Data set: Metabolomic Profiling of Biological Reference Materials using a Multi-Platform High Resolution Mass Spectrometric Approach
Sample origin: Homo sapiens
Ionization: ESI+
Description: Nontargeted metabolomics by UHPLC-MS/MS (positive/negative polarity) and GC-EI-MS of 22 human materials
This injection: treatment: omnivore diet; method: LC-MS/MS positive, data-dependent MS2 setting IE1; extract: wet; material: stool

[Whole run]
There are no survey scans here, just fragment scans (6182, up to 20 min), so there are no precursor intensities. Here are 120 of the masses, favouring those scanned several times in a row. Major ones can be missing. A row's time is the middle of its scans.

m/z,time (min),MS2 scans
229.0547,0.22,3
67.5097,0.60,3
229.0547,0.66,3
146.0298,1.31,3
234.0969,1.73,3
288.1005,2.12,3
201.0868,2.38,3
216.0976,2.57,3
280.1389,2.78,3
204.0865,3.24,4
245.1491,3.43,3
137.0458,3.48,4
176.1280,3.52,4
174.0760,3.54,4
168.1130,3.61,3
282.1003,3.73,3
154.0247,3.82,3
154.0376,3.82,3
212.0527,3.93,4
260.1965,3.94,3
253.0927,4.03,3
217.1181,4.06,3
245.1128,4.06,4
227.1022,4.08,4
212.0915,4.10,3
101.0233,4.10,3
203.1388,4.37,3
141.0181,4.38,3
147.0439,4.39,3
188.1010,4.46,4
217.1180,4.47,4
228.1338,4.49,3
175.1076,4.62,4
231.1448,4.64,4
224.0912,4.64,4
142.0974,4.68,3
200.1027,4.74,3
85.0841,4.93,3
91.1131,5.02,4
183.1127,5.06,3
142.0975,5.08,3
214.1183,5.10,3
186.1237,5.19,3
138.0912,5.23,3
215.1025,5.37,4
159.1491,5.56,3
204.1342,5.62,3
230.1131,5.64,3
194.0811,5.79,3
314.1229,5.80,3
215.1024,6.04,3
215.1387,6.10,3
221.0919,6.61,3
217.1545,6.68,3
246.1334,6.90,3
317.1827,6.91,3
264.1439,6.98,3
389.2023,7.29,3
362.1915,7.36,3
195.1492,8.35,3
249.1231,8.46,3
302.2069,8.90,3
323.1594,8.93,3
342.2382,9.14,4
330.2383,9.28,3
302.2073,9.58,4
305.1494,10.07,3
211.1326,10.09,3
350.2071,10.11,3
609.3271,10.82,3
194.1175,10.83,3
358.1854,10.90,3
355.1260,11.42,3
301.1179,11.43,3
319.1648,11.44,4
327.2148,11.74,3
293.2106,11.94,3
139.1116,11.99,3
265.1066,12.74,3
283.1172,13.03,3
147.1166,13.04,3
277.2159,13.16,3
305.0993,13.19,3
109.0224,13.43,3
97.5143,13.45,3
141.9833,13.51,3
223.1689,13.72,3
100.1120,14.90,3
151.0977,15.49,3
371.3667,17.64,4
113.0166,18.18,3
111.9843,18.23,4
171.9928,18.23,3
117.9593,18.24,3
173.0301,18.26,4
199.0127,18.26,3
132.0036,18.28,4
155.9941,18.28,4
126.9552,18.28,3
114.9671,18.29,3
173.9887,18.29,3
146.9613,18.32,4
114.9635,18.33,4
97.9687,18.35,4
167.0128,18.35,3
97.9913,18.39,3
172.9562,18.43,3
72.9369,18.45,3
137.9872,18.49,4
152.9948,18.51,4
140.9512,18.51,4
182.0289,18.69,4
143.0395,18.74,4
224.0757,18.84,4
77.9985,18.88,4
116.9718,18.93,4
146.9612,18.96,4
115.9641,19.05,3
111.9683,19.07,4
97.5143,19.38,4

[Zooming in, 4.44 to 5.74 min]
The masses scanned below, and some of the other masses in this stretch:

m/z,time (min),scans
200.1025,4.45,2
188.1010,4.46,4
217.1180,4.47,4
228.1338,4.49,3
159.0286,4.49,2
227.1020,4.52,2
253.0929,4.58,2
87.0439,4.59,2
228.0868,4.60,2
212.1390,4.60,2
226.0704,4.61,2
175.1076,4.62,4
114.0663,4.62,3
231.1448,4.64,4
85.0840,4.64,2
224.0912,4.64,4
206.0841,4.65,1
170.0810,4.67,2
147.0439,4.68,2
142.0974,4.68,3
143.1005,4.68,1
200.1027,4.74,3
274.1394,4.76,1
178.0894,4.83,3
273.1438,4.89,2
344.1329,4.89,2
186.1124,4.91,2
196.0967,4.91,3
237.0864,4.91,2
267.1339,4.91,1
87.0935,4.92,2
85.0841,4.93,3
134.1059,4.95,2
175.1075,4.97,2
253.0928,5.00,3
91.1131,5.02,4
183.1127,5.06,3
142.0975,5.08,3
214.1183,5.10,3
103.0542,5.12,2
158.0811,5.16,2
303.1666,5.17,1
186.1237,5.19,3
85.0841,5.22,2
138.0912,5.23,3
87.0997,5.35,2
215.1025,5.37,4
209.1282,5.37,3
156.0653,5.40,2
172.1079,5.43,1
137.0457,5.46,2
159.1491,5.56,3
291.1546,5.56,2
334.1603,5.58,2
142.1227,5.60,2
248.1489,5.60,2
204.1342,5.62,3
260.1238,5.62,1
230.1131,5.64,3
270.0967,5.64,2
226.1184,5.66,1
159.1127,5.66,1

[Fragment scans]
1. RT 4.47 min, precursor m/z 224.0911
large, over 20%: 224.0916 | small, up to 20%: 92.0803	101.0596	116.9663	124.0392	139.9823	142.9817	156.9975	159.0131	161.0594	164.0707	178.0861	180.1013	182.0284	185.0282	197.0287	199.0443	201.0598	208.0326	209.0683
Ion formula probably C11H14NO4+. Estimated probability 0.58.
Fragment ions:
101.0596: C5H9O2+
124.0392: C6H6NO2+
161.0594: C10H9O2+
164.0707: C9H10NO2+
178.0861: C10H12NO2+
180.1013: C10H14NO2+
209.0683: C10H11NO4+•
224.0916: C11H14NO4+ (precursor)

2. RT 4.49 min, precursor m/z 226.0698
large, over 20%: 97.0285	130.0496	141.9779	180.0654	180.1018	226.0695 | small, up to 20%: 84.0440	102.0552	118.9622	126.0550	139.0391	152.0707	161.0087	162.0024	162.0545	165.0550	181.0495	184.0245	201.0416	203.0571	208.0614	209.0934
Likely formula C10H11NO5 ([M+H]+, ion C10H12NO5+). Estimated probability 0.73.
Fragment ions:
84.0440: C4H6NO+
97.0285: C5H5O2+
102.0552: C4H8NO2+
126.0550: C6H8NO2+
130.0496: C5H8NO3+
139.0391: C7H7O3+
141.9779: C4NO5+
152.0707: C8H10NO2+
162.0545: C9H8NO2+
165.0550: C9H9O3+
180.0654: C9H10NO3+
181.0495: C9H9O4+
184.0245: C7H6NO5+
226.0695: C10H12NO5+ (precursor)

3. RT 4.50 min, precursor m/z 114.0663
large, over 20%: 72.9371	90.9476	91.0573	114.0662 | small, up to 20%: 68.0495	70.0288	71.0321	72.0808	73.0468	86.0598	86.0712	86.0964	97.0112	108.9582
Composition C4H8N3O+; not identified further. A better scan would help confirm this. Much of the strong signal is not assigned to this ion.

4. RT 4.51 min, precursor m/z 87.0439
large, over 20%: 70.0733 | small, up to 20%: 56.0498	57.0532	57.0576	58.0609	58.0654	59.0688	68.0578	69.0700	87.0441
Composition C4H7O2+; not identified further. Possibly formed in the source. Much of the strong signal is not assigned to this ion.

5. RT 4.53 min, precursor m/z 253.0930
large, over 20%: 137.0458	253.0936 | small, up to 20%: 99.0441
[M+H]+ of C10H12N4O4; a weak lead is Deoxyinosine, O=c1[nH]cnc2c1ncn2C1CC(O)C(CO)O1 or something close to it. Estimated probability 0.53.
Fragment ions:
137.0458: C5H5N4O+
253.0936: C10H13N4O4+ (precursor)
Ranked candidates for C10H12N4O4 [M+H]+:
Deoxyinosine, O=c1[nH]cnc2c1ncn2C1CC(O)C(CO)O1: 0.18
O=c1[nH]cnc2c1ncn2C1COC(CO)C1O: 0.03
other: 0.79

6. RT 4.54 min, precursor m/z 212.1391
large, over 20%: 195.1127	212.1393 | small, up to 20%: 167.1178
Likely formula C10H17N3O2 ([M+H]+, ion C10H18N3O2+). Estimated probability 0.89.
Fragment ions:
195.1127: C10H15N2O2+
212.1393: C10H18N3O2+ (precursor)

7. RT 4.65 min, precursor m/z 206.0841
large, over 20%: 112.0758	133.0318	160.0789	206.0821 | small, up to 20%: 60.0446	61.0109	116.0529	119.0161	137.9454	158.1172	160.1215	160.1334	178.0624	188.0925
Likely formula C8H15NO3S ([M+H]+, ion C8H16NO3S+). Estimated probability 0.99.
Fragment ions:
61.0109: C2H5S+
112.0758: C6H10NO+
116.0529: C5H10NS+
133.0318: C5H9O2S+
158.1172: C8H16NO2+
160.0789: C7H14NOS+
206.0821: C8H16NO3S+ (precursor)

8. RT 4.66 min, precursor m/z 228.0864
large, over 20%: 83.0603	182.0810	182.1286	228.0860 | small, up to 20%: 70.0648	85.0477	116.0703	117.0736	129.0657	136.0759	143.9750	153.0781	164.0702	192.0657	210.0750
Ion formula probably C10H14NO5+. This spectrum alone may not be enough to confirm it.

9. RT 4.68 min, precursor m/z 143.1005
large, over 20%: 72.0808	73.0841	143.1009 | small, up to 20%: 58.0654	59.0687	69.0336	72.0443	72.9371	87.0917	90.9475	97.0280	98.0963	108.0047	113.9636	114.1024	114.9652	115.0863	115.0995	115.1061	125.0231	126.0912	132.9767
Composition C6H12N3O+; not identified further. The selected precursor is its M+1 isotope peak.

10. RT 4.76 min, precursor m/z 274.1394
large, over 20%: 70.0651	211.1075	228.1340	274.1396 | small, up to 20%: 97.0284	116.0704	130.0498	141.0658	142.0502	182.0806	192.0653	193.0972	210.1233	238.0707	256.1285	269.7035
Likely formula C11H19N3O5 ([M+H]+, ion C11H20N3O5+). Estimated probability 0.93. Likely class: Carboxylic acids and derivatives.
Fragment ions:
70.0651: C4H8N+
116.0704: C5H10NO2+
130.0498: C5H8NO3+
141.0658: C6H9N2O2+
142.0502: C6H8NO3+
182.0806: C9H12NO3+
210.1233: C10H16N3O2+
211.1075: C10H15N2O3+
228.1340: C10H18N3O3+
256.1285: C11H18N3O4+
274.1396: C11H20N3O5+ (precursor)

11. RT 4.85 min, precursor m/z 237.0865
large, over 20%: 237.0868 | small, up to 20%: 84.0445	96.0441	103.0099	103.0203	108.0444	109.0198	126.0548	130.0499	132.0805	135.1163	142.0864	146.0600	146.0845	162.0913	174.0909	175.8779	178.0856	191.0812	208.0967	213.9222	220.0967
Composition C11H13N2O4+; not identified further. Estimated probability 0.99.
Fragment ions:
84.0445: C4H6NO+
96.0441: C5H6NO+
108.0444: C6H6NO+
126.0548: C6H8NO2+
130.0499: C5H8NO3+
132.0805: C9H10N+
146.0600: C9H8NO+
162.0913: C10H12NO+
178.0856: C10H12NO2+
191.0812: C10H11N2O2+
237.0868: C11H13N2O4+ (precursor)

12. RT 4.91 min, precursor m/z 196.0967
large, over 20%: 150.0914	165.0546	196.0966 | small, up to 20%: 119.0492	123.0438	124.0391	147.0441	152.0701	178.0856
[M+H]+ of N-Methyltyrosine (C10H13NO3); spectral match. CNC(Cc1ccc(O)cc1)C(=O)O.
Fragment ions:
119.0492: C8H7O+
123.0438: C7H7O2+
147.0441: C9H7O2+
150.0914: C9H12NO+
165.0546: C9H9O3+
196.0966: C10H14NO3+ (precursor)

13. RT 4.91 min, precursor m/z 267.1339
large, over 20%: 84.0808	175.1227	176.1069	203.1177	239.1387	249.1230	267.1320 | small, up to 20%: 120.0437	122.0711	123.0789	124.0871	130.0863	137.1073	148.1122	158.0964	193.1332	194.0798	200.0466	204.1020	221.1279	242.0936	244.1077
Ion formula probably C13H19N2O4+. This spectrum alone may not be enough to confirm it. Estimated probability 0.56.
Fragment ions:
84.0808: C5H10N+
130.0863: C6H12NO2+
137.1073: C8H13N2+
148.1122: C10H14N+
158.0964: C11H12N+
175.1227: C11H15N2+
176.1069: C11H14NO+
193.1332: C11H17N2O+
203.1177: C12H15N2O+
204.1020: C12H14NO2+
221.1279: C12H17N2O2+
239.1387: C12H19N2O3+
249.1230: C13H17N2O3+
267.1320: C13H19N2O4+ (precursor)

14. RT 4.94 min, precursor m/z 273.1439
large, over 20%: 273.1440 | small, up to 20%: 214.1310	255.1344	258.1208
Likely formula C12H20N2O5 ([M+H]+, ion C12H21N2O5+). Estimated probability 0.97. Likely class: Carboxylic acids and derivatives.
Fragment ions:
255.1344: C12H19N2O4+
258.1208: C11H18N2O5+•
273.1440: C12H21N2O5+ (precursor)
Ranked candidates for C12H20N2O5 [M+H]+:
CCNC1=C(OC)C(=NCC(=O)O)CC(O)(CO)C1: 0.47
COC1=C(N)CC(CO)CC1=NC(C(=O)O)C(C)O: 0.06
other: 0.47

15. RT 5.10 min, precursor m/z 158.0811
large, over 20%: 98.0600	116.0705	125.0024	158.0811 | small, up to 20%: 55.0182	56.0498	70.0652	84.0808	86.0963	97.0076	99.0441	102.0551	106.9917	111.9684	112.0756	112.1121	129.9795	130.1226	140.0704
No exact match. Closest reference: 1-Acetylpiperidine-4-carboxylic acid, CC(=O)N1CCC(C(=O)O)CC1 ([M+H]+ 172.0968), shifted by -14.0157 (-CH2). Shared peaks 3, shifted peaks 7. That gives C7H11NO3 ([M+H]+). Treat the relationship as a lead only.
Fragment ions:
55.0182: C3H3O+
56.0498: C3H6N+
70.0652: C4H8N+
84.0808: C5H10N+
98.0600: C5H8NO+
112.0756: C6H10NO+
116.0705: C5H10NO2+
140.0704: C7H10NO2+
158.0811: C7H12NO3+ (precursor)

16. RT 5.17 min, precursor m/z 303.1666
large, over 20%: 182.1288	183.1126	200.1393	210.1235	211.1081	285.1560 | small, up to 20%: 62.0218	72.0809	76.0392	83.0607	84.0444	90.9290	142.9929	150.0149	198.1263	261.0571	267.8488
Likely formula C12H22N4O5 ([M+H]+, ion C12H23N4O5+). Estimated probability 0.99.
Fragment ions:
72.0809: C4H10N+
76.0392: C2H6NO2+
83.0607: C4H7N2+
84.0444: C4H6NO+
182.1288: C9H16N3O+
183.1126: C9H15N2O2+
200.1393: C9H18N3O2+
210.1235: C10H16N3O2+
211.1081: C10H15N2O3+
285.1560: C12H21N4O4+
Ranked candidates for C12H22N4O5 [M+H]+:
Gln-Val-Gly, CC(C)C(NC(=O)C(N)CCC(N)=O)C(=O)NCC(=O)O: 0.12
other: 0.88

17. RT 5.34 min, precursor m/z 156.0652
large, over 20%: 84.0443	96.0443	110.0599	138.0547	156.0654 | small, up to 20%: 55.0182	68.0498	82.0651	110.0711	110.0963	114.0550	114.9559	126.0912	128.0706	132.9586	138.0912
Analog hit: N-acetyl-dl-glutamic acid | CC(O)=NC(CCC(=O)O)C(=O)O | [M+H]+ | delta -34.0055 | -H2O2. (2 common, 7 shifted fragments) Likely C7H9NO3, observed as [M+H]+. The scaffold is a hypothesis.
Fragment ions:
68.0498: C4H6N+
84.0443: C4H6NO+
96.0443: C5H6NO+
110.0599: C6H8NO+
114.0550: C5H8NO2+
128.0706: C6H10NO2+
138.0547: C7H8NO2+
156.0654: C7H10NO3+ (precursor)

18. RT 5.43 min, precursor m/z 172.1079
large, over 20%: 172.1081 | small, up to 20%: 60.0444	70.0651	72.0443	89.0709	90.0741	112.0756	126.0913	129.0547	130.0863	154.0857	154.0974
Likely formula C7H13N3O2 ([M+H]+, ion C7H14N3O2+). Estimated probability 0.79.
Fragment ions:
60.0444: C2H6NO+
70.0651: C4H8N+
72.0443: C3H6NO+
89.0709: C3H9N2O+
112.0756: C6H10NO+
130.0863: C6H12NO2+
154.0974: C7H12N3O+
172.1081: C7H14N3O2+ (precursor)
Ranked candidates for C7H13N3O2 [M+H]+:
2-(1-carbamimidoylpyrrolidin-2-yl)acetic acid, N=C(N)N1CCCC1CC(=O)O: 0.25
other: 0.75

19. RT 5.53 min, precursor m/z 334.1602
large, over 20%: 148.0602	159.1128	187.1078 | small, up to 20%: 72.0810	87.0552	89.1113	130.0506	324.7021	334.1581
Likely formula C13H23N3O7 ([M+H]+, ion C13H24N3O7+). Estimated probability 0.97.
Fragment ions:
72.0810: C4H10N+
148.0602: C5H10NO4+
159.1128: C7H15N2O2+
187.1078: C8H15N2O3+
334.1581: C13H24N3O7+ (precursor)
Ranked candidates for C13H23N3O7 [M+H]+:
Ser-Val-Glu, CC(C)C(NC(=O)C(N)CO)C(=O)NC(CCC(=O)O)C(=O)O: 0.54
Val-Ser-Glu, CC(C)C(N)C(=O)NC(CO)C(=O)NC(CCC(=O)O)C(=O)O: 0.03
other: 0.43

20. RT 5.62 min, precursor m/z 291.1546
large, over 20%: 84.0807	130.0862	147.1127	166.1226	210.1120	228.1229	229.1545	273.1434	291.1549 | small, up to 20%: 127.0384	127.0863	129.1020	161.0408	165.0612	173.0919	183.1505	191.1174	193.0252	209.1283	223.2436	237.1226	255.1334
Likely formula C12H22N2O6 ([M+H]+, ion C12H23N2O6+). Estimated probability 1.00.
Fragment ions:
84.0807: C5H10N+
127.0863: C6H11N2O+
129.1020: C6H13N2O+
130.0862: C6H12NO2+
147.1127: C6H15N2O2+
166.1226: C10H16NO+
173.0919: C7H13N2O3+
191.1174: C11H15N2O+
209.1283: C11H17N2O2+
210.1120: C11H16NO3+
228.1229: C11H18NO4+
229.1545: C11H21N2O3+
237.1226: C12H17N2O3+
255.1334: C12H19N2O4+
273.1434: C12H21N2O5+
291.1549: C12H23N2O6+ (precursor)
Ranked candidates for C12H22N2O6 [M+H]+:
CC(O)(CC(=O)O)CC(=O)NCCCCC(N)C(=O)O (in silico): 0.16
CC(O)(CC(=O)O)CC(=O)NC(CCCCN)C(=O)O: 0.10
other: 0.74

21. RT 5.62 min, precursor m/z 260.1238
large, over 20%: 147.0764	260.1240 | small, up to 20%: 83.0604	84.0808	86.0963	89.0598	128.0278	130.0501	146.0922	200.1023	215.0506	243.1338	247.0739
Likely formula C10H17N3O5 ([M+H]+, ion C10H18N3O5+). Estimated probability 0.81.
Fragment ions:
83.0604: C4H7N2+
84.0808: C5H10N+
86.0963: C5H12N+
130.0501: C5H8NO3+
146.0922: C5H12N3O2+
147.0764: C5H11N2O3+
200.1023: C8H14N3O3+
260.1240: C10H18N3O5+ (precursor)
Ranked candidates for C10H17N3O5 [M+H]+:
CC(=O)NC(C)C(=O)NC(CCC(N)=O)C(=O)O: 0.13
Hydroxyprolyl-Glutamine, NC(=O)CCC(NC(=O)C1CC(O)CN1)C(=O)O: 0.10
other: 0.77

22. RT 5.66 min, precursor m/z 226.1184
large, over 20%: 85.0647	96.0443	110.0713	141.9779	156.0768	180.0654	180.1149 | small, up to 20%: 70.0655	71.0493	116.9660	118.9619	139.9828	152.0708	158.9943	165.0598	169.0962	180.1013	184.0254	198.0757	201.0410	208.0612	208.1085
Likely formula C10H15N3O3 ([M+H]+, ion C10H16N3O3+). Estimated probability 0.99. Likely class: Carboxylic acids and derivatives.
Fragment ions:
71.0493: C4H7O+
85.0647: C5H9O+
96.0443: C5H6NO+
110.0713: C5H8N3+
152.0708: C8H10NO2+
156.0768: C6H10N3O2+
169.0962: C8H13N2O2+
180.0654: C9H10NO3+
208.1085: C10H14N3O2+

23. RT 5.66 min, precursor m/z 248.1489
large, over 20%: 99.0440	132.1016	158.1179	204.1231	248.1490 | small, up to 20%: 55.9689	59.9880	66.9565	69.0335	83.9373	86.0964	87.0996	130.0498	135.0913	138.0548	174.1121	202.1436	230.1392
Likely formula C11H21NO5 ([M+H]+, ion C11H22NO5+). Estimated probability 0.95.
Fragment ions:
69.0335: C4H5O+
86.0964: C5H12N+
99.0440: C5H7O2+
130.0498: C5H8NO3+
132.1016: C6H14NO2+
158.1179: C8H16NO2+
174.1121: C8H16NO3+
202.1436: C10H20NO3+
204.1231: C9H18NO4+
230.1392: C11H20NO4+
248.1490: C11H22NO5+ (precursor)

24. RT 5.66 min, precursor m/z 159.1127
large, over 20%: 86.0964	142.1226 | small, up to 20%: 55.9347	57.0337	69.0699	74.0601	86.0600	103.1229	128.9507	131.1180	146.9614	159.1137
Likely formula C7H14N2O2 ([M+H]+, ion C7H15N2O2+). Estimated probability 0.91.
Fragment ions:
57.0337: C3H5O+
86.0600: C4H8NO+
86.0964: C5H12N+
103.1229: C5H15N2+
159.1137: C7H15N2O2+ (precursor)

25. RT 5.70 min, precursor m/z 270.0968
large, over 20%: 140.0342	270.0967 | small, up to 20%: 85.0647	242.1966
Likely formula C12H15NO6 ([M+H]+, ion C12H16NO6+). Estimated probability 0.80.
Fragment ions:
85.0647: C5H9O+
140.0342: C6H6NO3+
270.0967: C12H16NO6+ (precursor)

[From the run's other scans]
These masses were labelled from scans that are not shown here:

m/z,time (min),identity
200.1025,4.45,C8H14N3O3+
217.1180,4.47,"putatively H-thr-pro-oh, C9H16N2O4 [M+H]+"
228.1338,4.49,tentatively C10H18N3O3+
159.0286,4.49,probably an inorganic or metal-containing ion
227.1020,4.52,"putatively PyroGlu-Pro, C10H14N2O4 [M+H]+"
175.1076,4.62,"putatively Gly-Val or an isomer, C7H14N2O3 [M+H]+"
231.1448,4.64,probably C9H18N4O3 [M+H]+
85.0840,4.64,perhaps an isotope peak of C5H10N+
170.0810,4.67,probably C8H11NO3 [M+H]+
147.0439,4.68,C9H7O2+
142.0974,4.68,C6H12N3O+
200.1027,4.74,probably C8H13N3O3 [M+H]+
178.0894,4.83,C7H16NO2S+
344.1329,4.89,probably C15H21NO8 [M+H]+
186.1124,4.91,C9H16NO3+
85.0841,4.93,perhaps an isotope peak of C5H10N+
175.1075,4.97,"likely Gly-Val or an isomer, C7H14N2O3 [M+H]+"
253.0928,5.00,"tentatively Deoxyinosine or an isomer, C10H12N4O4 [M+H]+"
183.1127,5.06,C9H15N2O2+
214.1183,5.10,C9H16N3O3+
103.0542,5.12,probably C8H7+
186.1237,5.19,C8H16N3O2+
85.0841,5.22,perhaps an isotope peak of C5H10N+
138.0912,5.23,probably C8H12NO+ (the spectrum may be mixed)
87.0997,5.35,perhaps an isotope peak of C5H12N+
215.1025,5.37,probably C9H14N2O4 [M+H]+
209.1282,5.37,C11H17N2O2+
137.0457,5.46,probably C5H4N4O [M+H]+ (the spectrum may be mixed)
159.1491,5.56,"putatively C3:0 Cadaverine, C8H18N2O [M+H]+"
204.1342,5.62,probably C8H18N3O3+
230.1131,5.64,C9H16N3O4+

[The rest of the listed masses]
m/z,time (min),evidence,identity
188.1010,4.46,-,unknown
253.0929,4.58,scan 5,"tentatively Deoxyinosine or an isomer, C10H12N4O4 [M+H]+"
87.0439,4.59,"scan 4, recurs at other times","probably C4H7O2+ (the spectrum may be mixed) (perhaps background, or a peak's tail)"
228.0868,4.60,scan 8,tentatively C10H14NO5+
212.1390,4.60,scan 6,probably C10H17N3O2 [M+H]+
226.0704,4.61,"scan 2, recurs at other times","probably C10H11NO5 [M+H]+ (perhaps background, or a peak's tail)"
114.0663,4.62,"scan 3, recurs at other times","probably C4H8N3O+ (the spectrum may be mixed) (perhaps background, or a peak's tail)"
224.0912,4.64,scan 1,tentatively C11H14NO4+
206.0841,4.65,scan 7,probably C8H15NO3S [M+H]+
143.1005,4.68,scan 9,perhaps an isotope peak of C6H12N3O+
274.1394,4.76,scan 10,probably C11H19N3O5 [M+H]+
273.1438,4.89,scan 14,probably C12H20N2O5 [M+H]+
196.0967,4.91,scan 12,"putatively N-Methyltyrosine, C10H13NO3 [M+H]+"
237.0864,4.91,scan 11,C11H13N2O4+
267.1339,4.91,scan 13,tentatively C13H19N2O4+
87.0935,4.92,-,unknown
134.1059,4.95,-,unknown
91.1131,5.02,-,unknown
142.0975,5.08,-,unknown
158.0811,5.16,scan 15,probably C7H11NO3 [M+H]+
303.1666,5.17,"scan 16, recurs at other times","probably C12H22N4O5 [M+H]+ (perhaps background, or a peak's tail)"
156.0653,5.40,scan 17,probably C7H9NO3 [M+H]+
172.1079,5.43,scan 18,probably C7H13N3O2 [M+H]+
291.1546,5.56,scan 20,probably C12H22N2O6 [M+H]+
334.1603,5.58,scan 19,probably C13H23N3O7 [M+H]+
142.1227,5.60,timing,probably [M+H-NH3]+ of the molecule that gives 159.1491 (putatively C3:0 Cadaverine)
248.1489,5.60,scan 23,probably C11H21NO5 [M+H]+
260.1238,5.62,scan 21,probably C10H17N3O5 [M+H]+
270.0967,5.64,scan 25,probably C12H15NO6 [M+H]+
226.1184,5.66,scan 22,probably C10H15N3O3 [M+H]+
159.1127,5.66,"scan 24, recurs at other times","probably C7H14N2O2 [M+H]+ (perhaps background, or a peak's tail)"

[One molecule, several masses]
- At 5.56 min, 2 masses probably come from one molecule, putatively C3:0 Cadaverine (C8H18N2O): 159.1491 [M+H]+ and 142.1227 [M+H-NH3]+.